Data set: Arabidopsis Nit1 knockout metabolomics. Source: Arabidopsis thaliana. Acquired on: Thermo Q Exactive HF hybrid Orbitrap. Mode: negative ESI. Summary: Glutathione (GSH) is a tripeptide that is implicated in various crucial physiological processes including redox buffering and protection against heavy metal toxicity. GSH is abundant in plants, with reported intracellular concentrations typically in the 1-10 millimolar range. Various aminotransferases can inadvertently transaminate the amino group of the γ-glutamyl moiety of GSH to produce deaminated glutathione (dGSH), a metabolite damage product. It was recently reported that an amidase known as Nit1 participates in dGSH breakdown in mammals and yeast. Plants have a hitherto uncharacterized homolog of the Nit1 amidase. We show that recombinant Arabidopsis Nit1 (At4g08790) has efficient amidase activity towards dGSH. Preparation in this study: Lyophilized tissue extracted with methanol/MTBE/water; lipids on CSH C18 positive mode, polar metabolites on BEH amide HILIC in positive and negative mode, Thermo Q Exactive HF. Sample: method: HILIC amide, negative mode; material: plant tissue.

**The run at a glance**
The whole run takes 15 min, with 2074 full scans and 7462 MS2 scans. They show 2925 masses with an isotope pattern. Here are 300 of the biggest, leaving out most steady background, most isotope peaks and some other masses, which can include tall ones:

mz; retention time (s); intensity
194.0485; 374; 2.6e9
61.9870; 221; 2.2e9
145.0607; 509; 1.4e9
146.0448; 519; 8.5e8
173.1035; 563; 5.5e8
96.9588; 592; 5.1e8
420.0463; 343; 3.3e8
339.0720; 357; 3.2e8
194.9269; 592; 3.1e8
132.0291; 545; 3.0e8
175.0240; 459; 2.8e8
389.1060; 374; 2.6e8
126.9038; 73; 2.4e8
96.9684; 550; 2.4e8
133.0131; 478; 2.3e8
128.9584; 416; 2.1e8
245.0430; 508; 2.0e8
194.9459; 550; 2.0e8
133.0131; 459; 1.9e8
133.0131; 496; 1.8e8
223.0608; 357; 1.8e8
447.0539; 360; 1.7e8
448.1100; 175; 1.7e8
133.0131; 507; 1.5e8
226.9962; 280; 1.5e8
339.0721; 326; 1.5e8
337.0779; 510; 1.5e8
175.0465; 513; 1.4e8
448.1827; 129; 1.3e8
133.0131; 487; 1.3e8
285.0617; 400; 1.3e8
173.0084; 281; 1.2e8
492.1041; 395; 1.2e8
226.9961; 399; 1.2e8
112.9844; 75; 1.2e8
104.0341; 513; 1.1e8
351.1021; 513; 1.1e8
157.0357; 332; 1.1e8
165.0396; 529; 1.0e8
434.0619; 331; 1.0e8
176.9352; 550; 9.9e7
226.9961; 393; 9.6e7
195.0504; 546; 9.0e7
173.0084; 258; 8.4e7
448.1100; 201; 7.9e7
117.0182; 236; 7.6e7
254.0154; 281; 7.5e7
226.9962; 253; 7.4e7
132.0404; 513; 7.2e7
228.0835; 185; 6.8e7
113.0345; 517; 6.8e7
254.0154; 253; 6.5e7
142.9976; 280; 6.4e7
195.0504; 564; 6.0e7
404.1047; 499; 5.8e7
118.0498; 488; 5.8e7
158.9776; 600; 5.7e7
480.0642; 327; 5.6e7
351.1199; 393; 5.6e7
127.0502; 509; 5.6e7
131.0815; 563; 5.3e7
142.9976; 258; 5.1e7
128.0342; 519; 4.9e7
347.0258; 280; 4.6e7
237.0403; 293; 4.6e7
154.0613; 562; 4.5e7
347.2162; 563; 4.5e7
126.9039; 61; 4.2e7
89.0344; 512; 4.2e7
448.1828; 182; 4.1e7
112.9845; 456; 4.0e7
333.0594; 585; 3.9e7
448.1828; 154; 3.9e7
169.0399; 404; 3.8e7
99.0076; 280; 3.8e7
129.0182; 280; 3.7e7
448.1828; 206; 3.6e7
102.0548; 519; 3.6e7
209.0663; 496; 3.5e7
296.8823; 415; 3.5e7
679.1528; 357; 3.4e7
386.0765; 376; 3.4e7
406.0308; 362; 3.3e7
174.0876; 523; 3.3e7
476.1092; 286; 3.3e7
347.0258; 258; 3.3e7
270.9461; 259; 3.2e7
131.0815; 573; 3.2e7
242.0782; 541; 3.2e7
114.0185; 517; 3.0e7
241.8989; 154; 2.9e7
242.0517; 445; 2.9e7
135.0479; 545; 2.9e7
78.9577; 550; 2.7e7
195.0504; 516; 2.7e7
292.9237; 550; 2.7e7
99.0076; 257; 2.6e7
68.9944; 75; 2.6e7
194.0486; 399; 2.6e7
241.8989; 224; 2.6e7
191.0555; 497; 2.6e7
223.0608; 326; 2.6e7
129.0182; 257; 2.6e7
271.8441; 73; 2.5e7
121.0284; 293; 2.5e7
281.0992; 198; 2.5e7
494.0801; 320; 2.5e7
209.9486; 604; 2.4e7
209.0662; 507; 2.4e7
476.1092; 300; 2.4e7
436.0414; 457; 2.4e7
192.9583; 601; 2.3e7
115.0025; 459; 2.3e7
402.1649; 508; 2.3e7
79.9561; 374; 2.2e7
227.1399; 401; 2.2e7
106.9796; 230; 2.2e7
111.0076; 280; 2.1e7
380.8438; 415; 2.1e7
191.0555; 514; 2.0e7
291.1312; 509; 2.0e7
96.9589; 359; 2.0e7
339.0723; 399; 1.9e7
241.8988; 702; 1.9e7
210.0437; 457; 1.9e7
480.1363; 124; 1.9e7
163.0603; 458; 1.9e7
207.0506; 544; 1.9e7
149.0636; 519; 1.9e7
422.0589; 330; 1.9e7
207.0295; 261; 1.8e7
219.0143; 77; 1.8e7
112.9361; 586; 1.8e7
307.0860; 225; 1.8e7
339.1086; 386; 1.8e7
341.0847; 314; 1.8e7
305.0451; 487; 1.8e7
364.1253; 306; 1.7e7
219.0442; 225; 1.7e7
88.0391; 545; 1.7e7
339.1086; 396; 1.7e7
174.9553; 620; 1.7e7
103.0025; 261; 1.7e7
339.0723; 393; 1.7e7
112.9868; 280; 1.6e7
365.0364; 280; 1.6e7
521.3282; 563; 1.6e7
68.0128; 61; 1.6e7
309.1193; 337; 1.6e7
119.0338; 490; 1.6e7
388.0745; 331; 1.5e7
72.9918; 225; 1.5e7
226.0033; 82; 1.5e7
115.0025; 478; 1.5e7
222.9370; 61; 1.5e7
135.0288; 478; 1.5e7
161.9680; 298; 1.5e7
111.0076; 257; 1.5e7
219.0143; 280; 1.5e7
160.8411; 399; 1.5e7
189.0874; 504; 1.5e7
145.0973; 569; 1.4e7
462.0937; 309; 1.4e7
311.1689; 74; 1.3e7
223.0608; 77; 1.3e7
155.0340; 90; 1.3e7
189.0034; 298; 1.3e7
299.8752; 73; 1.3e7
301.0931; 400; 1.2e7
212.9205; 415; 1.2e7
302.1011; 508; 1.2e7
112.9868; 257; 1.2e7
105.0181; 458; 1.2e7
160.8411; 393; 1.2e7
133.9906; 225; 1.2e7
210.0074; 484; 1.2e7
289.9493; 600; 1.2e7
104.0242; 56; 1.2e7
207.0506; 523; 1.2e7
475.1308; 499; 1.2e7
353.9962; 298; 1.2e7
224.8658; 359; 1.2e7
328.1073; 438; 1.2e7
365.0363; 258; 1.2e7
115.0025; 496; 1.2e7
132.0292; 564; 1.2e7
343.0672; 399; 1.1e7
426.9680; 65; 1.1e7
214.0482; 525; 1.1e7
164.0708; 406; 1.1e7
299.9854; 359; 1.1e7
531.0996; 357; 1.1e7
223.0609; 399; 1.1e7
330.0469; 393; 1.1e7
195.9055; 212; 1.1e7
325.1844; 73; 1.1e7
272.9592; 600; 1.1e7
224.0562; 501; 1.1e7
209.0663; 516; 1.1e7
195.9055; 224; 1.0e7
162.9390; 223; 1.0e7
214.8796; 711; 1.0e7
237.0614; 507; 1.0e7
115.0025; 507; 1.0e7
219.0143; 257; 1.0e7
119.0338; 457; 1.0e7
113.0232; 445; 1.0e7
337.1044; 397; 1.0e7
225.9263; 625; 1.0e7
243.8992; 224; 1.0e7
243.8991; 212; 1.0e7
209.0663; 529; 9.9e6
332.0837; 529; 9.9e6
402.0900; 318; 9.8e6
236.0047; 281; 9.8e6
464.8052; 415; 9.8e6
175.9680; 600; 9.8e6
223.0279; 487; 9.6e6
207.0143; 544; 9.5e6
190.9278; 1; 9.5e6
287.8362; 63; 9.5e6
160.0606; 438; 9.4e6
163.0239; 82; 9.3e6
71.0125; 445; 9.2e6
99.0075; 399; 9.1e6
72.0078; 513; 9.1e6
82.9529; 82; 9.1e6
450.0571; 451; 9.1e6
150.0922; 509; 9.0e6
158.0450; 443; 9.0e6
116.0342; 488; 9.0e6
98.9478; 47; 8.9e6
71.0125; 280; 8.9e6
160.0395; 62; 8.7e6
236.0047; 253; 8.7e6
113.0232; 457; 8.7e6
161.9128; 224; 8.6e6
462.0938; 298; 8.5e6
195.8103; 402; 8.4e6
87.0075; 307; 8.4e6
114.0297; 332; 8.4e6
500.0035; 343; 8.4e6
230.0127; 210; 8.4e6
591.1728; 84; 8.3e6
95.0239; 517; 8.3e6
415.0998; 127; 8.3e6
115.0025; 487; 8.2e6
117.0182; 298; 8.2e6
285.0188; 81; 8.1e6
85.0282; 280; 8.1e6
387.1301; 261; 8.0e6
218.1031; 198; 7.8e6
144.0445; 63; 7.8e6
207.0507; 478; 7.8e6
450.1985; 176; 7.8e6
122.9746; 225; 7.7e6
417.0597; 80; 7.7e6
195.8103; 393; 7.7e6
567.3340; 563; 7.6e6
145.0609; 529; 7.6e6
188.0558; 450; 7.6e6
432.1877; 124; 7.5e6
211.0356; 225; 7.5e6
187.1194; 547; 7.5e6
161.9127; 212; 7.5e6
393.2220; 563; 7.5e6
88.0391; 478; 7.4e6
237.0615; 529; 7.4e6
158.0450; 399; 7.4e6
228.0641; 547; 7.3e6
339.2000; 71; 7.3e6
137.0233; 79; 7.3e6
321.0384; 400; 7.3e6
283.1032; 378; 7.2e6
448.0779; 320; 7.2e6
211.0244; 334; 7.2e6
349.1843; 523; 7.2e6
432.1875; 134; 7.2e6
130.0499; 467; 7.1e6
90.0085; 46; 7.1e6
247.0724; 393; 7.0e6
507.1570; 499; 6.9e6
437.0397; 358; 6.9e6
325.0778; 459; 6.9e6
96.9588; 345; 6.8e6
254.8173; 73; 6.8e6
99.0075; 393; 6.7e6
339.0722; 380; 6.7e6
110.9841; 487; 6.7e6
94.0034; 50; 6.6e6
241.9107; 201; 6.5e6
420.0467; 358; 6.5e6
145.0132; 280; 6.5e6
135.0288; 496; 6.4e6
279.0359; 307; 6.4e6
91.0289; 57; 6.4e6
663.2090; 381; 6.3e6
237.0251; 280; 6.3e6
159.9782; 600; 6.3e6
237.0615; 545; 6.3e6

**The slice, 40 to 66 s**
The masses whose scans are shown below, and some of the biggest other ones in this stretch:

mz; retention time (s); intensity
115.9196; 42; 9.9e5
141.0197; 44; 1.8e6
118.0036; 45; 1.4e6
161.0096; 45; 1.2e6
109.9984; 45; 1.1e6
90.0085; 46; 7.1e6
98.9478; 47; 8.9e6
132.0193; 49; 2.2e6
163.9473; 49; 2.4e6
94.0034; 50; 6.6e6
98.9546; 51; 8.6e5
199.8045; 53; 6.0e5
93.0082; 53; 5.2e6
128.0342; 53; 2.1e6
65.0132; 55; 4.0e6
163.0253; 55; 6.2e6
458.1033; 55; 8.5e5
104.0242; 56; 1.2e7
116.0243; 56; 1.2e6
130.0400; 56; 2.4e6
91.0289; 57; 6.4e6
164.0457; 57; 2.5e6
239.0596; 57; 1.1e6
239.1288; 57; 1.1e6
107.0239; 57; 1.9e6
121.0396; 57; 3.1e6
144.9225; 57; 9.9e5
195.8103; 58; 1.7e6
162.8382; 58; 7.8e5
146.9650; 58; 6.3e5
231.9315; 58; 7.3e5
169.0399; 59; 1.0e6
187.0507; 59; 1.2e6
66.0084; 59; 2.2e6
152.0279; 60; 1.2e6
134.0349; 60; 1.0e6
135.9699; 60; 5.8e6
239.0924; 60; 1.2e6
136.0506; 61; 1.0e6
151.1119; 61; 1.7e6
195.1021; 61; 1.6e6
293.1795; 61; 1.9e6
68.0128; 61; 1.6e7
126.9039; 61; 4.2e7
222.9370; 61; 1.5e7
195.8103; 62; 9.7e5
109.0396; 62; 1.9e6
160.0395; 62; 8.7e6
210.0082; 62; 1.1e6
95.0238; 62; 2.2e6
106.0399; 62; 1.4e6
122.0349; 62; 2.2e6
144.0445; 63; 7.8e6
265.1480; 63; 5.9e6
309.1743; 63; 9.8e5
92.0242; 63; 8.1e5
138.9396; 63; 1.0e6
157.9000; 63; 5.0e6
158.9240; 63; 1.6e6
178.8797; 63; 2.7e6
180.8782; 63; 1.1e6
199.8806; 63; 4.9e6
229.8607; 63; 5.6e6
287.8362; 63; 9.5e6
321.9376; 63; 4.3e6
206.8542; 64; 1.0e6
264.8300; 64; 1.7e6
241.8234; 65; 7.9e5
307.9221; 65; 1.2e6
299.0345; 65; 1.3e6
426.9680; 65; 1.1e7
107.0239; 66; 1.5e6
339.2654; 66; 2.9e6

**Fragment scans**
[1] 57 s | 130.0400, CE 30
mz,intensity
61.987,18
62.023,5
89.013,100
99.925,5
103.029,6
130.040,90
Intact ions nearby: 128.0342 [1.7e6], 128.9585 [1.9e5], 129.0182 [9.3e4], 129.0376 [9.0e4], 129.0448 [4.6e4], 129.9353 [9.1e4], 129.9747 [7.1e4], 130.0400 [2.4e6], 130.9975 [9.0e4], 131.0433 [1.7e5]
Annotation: The ion is C7H4N3-.

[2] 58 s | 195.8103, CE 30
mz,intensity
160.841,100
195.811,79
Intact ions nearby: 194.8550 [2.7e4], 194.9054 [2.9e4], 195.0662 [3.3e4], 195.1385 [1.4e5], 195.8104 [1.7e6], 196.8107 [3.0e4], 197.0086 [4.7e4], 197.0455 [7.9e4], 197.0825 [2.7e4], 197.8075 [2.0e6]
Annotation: Reads as inorganic or metal-containing ion.

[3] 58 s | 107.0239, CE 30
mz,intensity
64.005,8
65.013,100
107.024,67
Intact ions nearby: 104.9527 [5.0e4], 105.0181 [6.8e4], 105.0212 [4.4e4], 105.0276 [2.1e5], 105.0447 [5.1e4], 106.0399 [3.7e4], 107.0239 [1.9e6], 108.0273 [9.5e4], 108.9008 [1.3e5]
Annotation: Ion formula probably C5H3N2O-. Possibly formed in the source.
Fragment ions: 107.024 C5H3N2O- precursor | 65.013 C3HN2- loss of C2H2O

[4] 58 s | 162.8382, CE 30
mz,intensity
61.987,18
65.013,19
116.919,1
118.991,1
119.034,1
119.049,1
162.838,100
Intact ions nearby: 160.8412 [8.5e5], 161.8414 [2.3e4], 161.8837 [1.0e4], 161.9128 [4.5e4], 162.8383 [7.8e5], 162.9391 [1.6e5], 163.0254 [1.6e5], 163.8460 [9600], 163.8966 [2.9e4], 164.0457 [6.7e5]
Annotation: Reads as inorganic or metal-containing ion. This scan alone may not settle the call.

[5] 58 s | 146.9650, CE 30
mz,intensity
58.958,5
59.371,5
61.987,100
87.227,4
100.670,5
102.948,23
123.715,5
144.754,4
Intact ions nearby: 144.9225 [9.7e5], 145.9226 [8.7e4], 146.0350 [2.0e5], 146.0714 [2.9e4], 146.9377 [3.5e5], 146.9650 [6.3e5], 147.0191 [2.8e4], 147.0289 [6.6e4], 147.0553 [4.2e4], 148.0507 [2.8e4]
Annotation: Reads as inorganic or metal-containing ion. This scan alone may not settle the call.

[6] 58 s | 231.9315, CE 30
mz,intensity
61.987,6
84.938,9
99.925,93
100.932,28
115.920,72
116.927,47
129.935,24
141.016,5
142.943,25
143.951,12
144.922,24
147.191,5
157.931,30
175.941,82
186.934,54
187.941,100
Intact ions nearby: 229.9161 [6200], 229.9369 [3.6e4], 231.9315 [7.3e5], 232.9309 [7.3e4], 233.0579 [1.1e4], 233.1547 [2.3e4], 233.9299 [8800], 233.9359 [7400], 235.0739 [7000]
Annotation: Reads as inorganic or metal-containing ion.

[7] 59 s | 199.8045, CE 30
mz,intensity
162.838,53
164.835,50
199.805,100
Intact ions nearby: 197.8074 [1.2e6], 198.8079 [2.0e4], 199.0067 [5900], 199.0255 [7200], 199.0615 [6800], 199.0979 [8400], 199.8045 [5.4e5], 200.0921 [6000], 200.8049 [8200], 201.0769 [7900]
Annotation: Reads as inorganic or metal-containing ion. This scan alone may not settle the call.

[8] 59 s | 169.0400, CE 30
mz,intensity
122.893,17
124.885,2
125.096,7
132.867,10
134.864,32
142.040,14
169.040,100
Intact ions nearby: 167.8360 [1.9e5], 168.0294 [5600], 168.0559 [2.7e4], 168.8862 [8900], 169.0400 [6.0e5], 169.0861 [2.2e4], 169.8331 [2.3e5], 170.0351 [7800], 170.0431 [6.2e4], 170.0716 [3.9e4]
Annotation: Ion formula probably C10H5N2O-. This ion alone may not settle the call.

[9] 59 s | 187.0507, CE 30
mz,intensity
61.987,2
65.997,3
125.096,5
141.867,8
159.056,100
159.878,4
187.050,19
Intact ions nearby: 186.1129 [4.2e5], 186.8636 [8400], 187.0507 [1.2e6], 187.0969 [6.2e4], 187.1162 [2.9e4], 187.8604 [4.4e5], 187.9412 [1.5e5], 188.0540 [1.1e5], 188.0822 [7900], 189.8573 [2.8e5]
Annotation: Ion formula probably C10H7N2O2-.
Fragment ions: 187.050 C10H7N2O2- precursor | 159.056 C9H7N2O- loss of CO

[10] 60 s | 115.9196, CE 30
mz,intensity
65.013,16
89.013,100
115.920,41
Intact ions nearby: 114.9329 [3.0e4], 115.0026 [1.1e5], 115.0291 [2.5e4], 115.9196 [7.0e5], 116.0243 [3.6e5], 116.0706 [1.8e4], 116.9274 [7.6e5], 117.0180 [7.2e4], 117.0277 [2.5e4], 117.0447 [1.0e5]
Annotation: Reads as inorganic or metal-containing ion. This scan alone may not settle the call.

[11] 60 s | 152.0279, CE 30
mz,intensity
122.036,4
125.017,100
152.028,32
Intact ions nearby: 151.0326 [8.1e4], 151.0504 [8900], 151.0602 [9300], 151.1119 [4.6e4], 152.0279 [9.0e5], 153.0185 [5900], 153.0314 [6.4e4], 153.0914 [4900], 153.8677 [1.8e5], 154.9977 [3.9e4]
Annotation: C6H6N3S-; most likely C6H7N3S as [M-H]-. No structure assigned.
Fragment ions: 152.028 C6H6N3S- precursor | 125.017 C5H5N2S- loss of HCN

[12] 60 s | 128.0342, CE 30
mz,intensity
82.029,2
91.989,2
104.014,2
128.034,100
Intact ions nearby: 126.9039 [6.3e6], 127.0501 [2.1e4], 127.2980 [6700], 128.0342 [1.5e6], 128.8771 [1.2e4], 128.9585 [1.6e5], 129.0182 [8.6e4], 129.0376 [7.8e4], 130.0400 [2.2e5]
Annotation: Ion formula probably C5H6NO3-.
Fragment ions: 128.034 C5H6NO3- precursor | 82.029 C4H4NO- loss of CH2O2

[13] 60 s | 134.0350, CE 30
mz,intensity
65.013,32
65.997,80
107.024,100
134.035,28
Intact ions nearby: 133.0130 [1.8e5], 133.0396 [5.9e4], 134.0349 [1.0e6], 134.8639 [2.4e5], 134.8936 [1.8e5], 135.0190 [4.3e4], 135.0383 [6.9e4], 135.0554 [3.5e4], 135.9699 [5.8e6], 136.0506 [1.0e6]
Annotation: C6H4N3O-; most likely C6H5N3O as [M-H]-. No structure assigned.
Possible structures for C6H5N3O [M-H]- (probability): 1H-pyrrolo[3,4-c]oxazin-3-imine, N=c1cc2cncc-2[nH]o1 0.07 | cyclopenta[c][1,2,5]oxadiazol-3-ylmethanimine, N=Cn1onc2cccc1-2 0.07 | 1H-pyrrolo[3,2-c]oxazin-3-imine, N=c1cc2nccc-2[nH]o1 0.05 | pyrrolo[3,2-c][1,2]oxazol-1-ylmethanimine, N=Cn1occ2nccc1-2 0.03 | other 0.78
Fragment ions: 134.035 C6H4N3O- precursor | 107.024 C5H3N2O- loss of HCN | 65.997 C3NO- loss of C3H4N2 | 65.013 C3HN2- loss of C3H3NO

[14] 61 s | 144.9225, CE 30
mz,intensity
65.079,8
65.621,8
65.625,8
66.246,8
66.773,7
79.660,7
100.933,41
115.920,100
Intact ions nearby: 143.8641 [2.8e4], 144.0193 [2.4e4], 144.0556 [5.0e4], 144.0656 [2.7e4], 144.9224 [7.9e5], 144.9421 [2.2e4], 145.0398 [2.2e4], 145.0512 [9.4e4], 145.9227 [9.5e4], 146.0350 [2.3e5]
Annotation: Reads as inorganic or metal-containing ion.

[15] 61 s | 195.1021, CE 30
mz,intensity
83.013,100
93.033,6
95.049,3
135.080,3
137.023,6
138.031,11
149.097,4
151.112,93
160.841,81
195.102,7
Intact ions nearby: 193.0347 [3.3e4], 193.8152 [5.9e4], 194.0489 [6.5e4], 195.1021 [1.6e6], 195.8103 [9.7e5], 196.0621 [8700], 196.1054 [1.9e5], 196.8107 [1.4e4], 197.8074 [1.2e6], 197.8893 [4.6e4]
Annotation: Ion formula probably C11H15O3-.
Fragment ions: 195.102 C11H15O3- precursor | 151.112 C10H15O- loss of CO2 | 137.023 C7H5O3- loss of C4H10 | 93.033 C6H5O- | 83.013 C4H3O2-

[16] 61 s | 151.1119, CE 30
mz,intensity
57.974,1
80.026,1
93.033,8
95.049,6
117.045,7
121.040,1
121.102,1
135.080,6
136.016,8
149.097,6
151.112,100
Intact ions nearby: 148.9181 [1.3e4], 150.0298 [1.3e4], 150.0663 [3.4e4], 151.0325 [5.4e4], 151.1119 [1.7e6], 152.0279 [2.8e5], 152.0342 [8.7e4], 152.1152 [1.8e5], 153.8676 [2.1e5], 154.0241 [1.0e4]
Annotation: Comes out with scan 15, which has this ion among its fragments, so it may be a piece formed before the scan. From this scan alone: Ion formula probably C10H15O-.
Fragment ions: 151.112 C10H15O- precursor | 135.080 C9H11O- loss of CH4 | 121.102 C9H13- loss of CH2O | 95.049 C6H7O- loss of C4H8 | 93.033 C6H5O- loss of C4H10

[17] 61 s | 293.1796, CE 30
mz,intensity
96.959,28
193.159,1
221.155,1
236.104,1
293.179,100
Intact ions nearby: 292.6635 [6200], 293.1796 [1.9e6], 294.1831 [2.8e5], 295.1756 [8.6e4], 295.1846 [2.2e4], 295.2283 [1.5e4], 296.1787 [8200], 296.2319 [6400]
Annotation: C14H29O4S-; most likely C14H30O4S as [M-H]-. No structure assigned. Class: Organic sulfuric acids and derivatives.
Fragment ions: 293.179 C14H29O4S- precursor | 193.159 C13H21O- | 96.959 HO4S-

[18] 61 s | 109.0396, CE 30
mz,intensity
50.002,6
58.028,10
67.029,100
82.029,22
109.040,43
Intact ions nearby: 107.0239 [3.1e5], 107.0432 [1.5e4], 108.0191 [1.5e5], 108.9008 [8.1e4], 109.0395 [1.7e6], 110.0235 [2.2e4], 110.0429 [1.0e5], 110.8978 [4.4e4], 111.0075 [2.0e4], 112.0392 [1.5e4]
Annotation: C5H5N2O-; most likely C5H6N2O as [M-H]-. No structure assigned.
Possible structures for C5H6N2O [M-H]- (probability): N-[(Z)-2-cyanoethenyl]acetamide, CC(=O)NC=CC#N 0.50 | N-(1-cyanoethenyl)acetamide, C=C(C#N)NC(C)=O 0.12 | 1-Acetylimidazole, CC(=O)n1ccnc1 0.04 | other 0.34
Fragment ions: 109.040 C5H5N2O- precursor | 82.029 C4H4NO- loss of HCN | 67.029 C3H3N2- loss of C2H2O | 50.002 C3N- loss of C2H5NO

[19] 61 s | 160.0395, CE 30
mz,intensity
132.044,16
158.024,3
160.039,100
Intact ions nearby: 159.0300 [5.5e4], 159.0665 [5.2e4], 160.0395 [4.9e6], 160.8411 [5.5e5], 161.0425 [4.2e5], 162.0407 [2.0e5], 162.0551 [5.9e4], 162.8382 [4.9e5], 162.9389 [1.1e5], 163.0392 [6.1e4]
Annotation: C9H6NO2-; most likely C9H7NO2 as [M-H]-. No structure assigned. This scan alone may not settle the call.
Fragment ions: 160.039 C9H6NO2- precursor | 132.044 C8H6NO- loss of CO

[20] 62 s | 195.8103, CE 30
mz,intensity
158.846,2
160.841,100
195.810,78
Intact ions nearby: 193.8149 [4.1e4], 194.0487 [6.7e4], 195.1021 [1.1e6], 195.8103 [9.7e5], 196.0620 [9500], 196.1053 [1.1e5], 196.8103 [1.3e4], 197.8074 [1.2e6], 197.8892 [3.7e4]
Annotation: Reads as inorganic or metal-containing ion.

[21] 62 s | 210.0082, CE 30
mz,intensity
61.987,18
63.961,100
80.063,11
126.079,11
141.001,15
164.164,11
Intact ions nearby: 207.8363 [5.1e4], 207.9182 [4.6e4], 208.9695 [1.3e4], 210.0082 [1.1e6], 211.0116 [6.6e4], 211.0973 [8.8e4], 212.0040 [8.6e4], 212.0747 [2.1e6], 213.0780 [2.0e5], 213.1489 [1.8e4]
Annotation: Ion formula probably C5H8NO6S-. This scan alone may not settle the call.

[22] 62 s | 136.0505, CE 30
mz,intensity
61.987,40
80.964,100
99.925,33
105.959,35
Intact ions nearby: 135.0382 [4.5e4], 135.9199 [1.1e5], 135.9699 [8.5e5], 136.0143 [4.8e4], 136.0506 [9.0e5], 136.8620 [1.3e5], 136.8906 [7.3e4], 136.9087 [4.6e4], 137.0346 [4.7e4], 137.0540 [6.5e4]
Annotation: Ion formula probably C6H6N3O-. This scan alone may not settle the call. The spectrum may be mixed.

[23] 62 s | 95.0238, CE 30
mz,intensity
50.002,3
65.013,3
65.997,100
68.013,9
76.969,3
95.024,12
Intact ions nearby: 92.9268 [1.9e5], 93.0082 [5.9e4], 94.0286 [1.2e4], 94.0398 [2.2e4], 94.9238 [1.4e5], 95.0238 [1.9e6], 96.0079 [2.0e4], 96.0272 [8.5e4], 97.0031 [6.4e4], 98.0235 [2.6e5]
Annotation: C4H3N2O-; most likely C4H4N2O as [M-H]-. No structure assigned.
Fragment ions: 95.024 C4H3N2O- precursor | 68.013 C3H2NO- loss of HCN | 65.997 C3NO- loss of CH3N

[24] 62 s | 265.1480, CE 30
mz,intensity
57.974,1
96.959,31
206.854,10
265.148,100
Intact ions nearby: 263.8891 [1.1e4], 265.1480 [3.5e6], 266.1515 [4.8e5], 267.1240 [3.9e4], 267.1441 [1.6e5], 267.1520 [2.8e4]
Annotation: [M-H]- of C12H26O4S; probably Dodecyl sulfate, CCCCCCCCCCCCOS(=O)(=O)O or a near isomer. Class: Organic sulfuric acids and derivatives.
Fragment ions: 265.148 C12H25O4S- precursor | 96.959 HO4S-

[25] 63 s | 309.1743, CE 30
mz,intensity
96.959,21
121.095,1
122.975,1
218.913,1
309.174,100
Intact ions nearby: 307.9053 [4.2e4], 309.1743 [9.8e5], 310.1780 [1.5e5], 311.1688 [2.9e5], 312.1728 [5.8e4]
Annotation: Ion formula probably C14H29O5S-.
Fragment ions: 309.174 C14H29O5S- precursor | 96.959 HO4S-

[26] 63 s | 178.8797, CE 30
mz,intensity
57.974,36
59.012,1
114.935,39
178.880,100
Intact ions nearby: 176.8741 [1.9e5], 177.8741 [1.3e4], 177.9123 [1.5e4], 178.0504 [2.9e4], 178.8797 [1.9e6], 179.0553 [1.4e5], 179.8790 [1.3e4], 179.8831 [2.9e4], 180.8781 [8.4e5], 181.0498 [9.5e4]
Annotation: Reads as inorganic or metal-containing ion.

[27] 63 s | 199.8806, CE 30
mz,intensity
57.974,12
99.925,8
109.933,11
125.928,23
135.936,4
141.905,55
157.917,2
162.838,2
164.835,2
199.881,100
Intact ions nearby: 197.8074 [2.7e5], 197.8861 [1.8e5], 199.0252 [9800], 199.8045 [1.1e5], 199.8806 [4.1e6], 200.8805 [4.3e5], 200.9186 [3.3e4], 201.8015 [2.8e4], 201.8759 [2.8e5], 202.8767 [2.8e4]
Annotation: Reads as inorganic or metal-containing ion.

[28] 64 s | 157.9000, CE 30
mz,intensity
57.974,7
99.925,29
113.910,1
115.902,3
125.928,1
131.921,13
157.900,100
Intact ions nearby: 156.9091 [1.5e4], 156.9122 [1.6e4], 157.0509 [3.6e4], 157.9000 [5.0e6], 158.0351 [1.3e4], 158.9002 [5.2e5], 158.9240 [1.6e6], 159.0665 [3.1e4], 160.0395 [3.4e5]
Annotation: Reads as inorganic or metal-containing ion.

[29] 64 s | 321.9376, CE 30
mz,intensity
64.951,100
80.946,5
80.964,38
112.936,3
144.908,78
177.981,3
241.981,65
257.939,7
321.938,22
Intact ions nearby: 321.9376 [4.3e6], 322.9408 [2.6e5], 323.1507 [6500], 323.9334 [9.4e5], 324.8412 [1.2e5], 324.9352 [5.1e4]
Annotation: Reads as inorganic or metal-containing ion.

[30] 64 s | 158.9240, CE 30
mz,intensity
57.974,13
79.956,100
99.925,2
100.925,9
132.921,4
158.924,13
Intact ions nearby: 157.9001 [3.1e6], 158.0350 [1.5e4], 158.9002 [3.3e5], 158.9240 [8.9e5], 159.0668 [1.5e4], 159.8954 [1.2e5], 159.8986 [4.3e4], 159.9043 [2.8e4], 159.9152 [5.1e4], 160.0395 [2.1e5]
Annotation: Reads as inorganic or metal-containing ion.

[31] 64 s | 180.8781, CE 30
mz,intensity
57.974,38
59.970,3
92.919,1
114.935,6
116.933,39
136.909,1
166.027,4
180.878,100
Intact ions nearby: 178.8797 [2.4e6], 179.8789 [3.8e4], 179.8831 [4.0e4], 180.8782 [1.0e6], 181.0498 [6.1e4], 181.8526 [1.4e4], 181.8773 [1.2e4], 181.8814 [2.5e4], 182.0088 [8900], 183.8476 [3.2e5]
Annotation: Reads as inorganic or metal-containing ion.

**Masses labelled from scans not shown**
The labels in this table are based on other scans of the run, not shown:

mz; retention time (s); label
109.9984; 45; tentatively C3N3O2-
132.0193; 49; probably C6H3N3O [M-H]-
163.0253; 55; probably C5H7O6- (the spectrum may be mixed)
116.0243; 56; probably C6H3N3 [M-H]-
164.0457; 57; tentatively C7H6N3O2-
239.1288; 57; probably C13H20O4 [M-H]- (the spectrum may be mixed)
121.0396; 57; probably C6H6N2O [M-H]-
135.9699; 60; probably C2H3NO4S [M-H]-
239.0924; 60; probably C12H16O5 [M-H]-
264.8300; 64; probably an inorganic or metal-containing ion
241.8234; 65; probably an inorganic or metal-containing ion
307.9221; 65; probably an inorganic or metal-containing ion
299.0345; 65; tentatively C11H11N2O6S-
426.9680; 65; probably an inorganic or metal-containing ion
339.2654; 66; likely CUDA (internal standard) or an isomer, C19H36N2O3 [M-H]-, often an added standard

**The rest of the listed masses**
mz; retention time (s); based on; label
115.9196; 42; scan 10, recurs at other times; probably an inorganic or metal-containing ion (perhaps background, or a peak's tail)
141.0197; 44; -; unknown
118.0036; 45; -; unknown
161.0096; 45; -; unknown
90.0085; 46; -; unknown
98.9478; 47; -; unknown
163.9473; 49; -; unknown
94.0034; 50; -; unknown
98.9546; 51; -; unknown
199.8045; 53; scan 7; probably an inorganic or metal-containing ion
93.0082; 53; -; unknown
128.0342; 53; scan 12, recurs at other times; tentatively C5H6NO3- (perhaps background, or a peak's tail)
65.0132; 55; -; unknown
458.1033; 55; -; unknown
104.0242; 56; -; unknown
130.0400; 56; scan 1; C7H4N3-
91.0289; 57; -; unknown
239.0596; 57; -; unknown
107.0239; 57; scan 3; tentatively C5H3N2O-
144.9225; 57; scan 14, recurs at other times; probably an inorganic or metal-containing ion (perhaps background, or a peak's tail)
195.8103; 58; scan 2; probably an inorganic or metal-containing ion
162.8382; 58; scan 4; probably an inorganic or metal-containing ion
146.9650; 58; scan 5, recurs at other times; probably an inorganic or metal-containing ion (perhaps background, or a peak's tail)
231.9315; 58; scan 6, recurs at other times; probably an inorganic or metal-containing ion (perhaps background, or a peak's tail)
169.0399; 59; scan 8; tentatively C10H5N2O-
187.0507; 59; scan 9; tentatively C10H7N2O2-
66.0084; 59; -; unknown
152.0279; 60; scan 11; probably C6H7N3S [M-H]-
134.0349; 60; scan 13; probably C6H5N3O [M-H]-
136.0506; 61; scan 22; tentatively C6H6N3O- (the spectrum may be mixed)
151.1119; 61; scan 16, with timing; C10H15O-, probably an in-source fragment of the molecule that gives 195.1021 (tentatively C11H15O3-)
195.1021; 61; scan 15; tentatively C11H15O3-
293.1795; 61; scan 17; probably C14H30O4S [M-H]-
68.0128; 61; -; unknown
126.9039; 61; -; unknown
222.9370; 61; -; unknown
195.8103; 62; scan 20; probably an inorganic or metal-containing ion
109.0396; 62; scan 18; probably C5H6N2O [M-H]-
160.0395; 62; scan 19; probably C9H7NO2 [M-H]-
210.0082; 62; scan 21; tentatively C5H8NO6S-
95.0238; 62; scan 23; probably C4H4N2O [M-H]-
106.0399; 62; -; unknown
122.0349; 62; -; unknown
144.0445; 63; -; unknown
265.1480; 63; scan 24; likely Dodecyl sulfate or an isomer, C12H26O4S [M-H]-, usually a lab contaminant
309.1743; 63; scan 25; tentatively C14H29O5S-
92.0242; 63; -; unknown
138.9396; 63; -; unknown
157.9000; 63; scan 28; probably an inorganic or metal-containing ion
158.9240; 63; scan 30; probably an inorganic or metal-containing ion
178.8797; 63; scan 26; probably an inorganic or metal-containing ion
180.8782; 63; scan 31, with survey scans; probably an isotope peak of 178.8797
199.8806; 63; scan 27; probably an inorganic or metal-containing ion
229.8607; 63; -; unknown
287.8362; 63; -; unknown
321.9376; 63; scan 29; probably an inorganic or metal-containing ion
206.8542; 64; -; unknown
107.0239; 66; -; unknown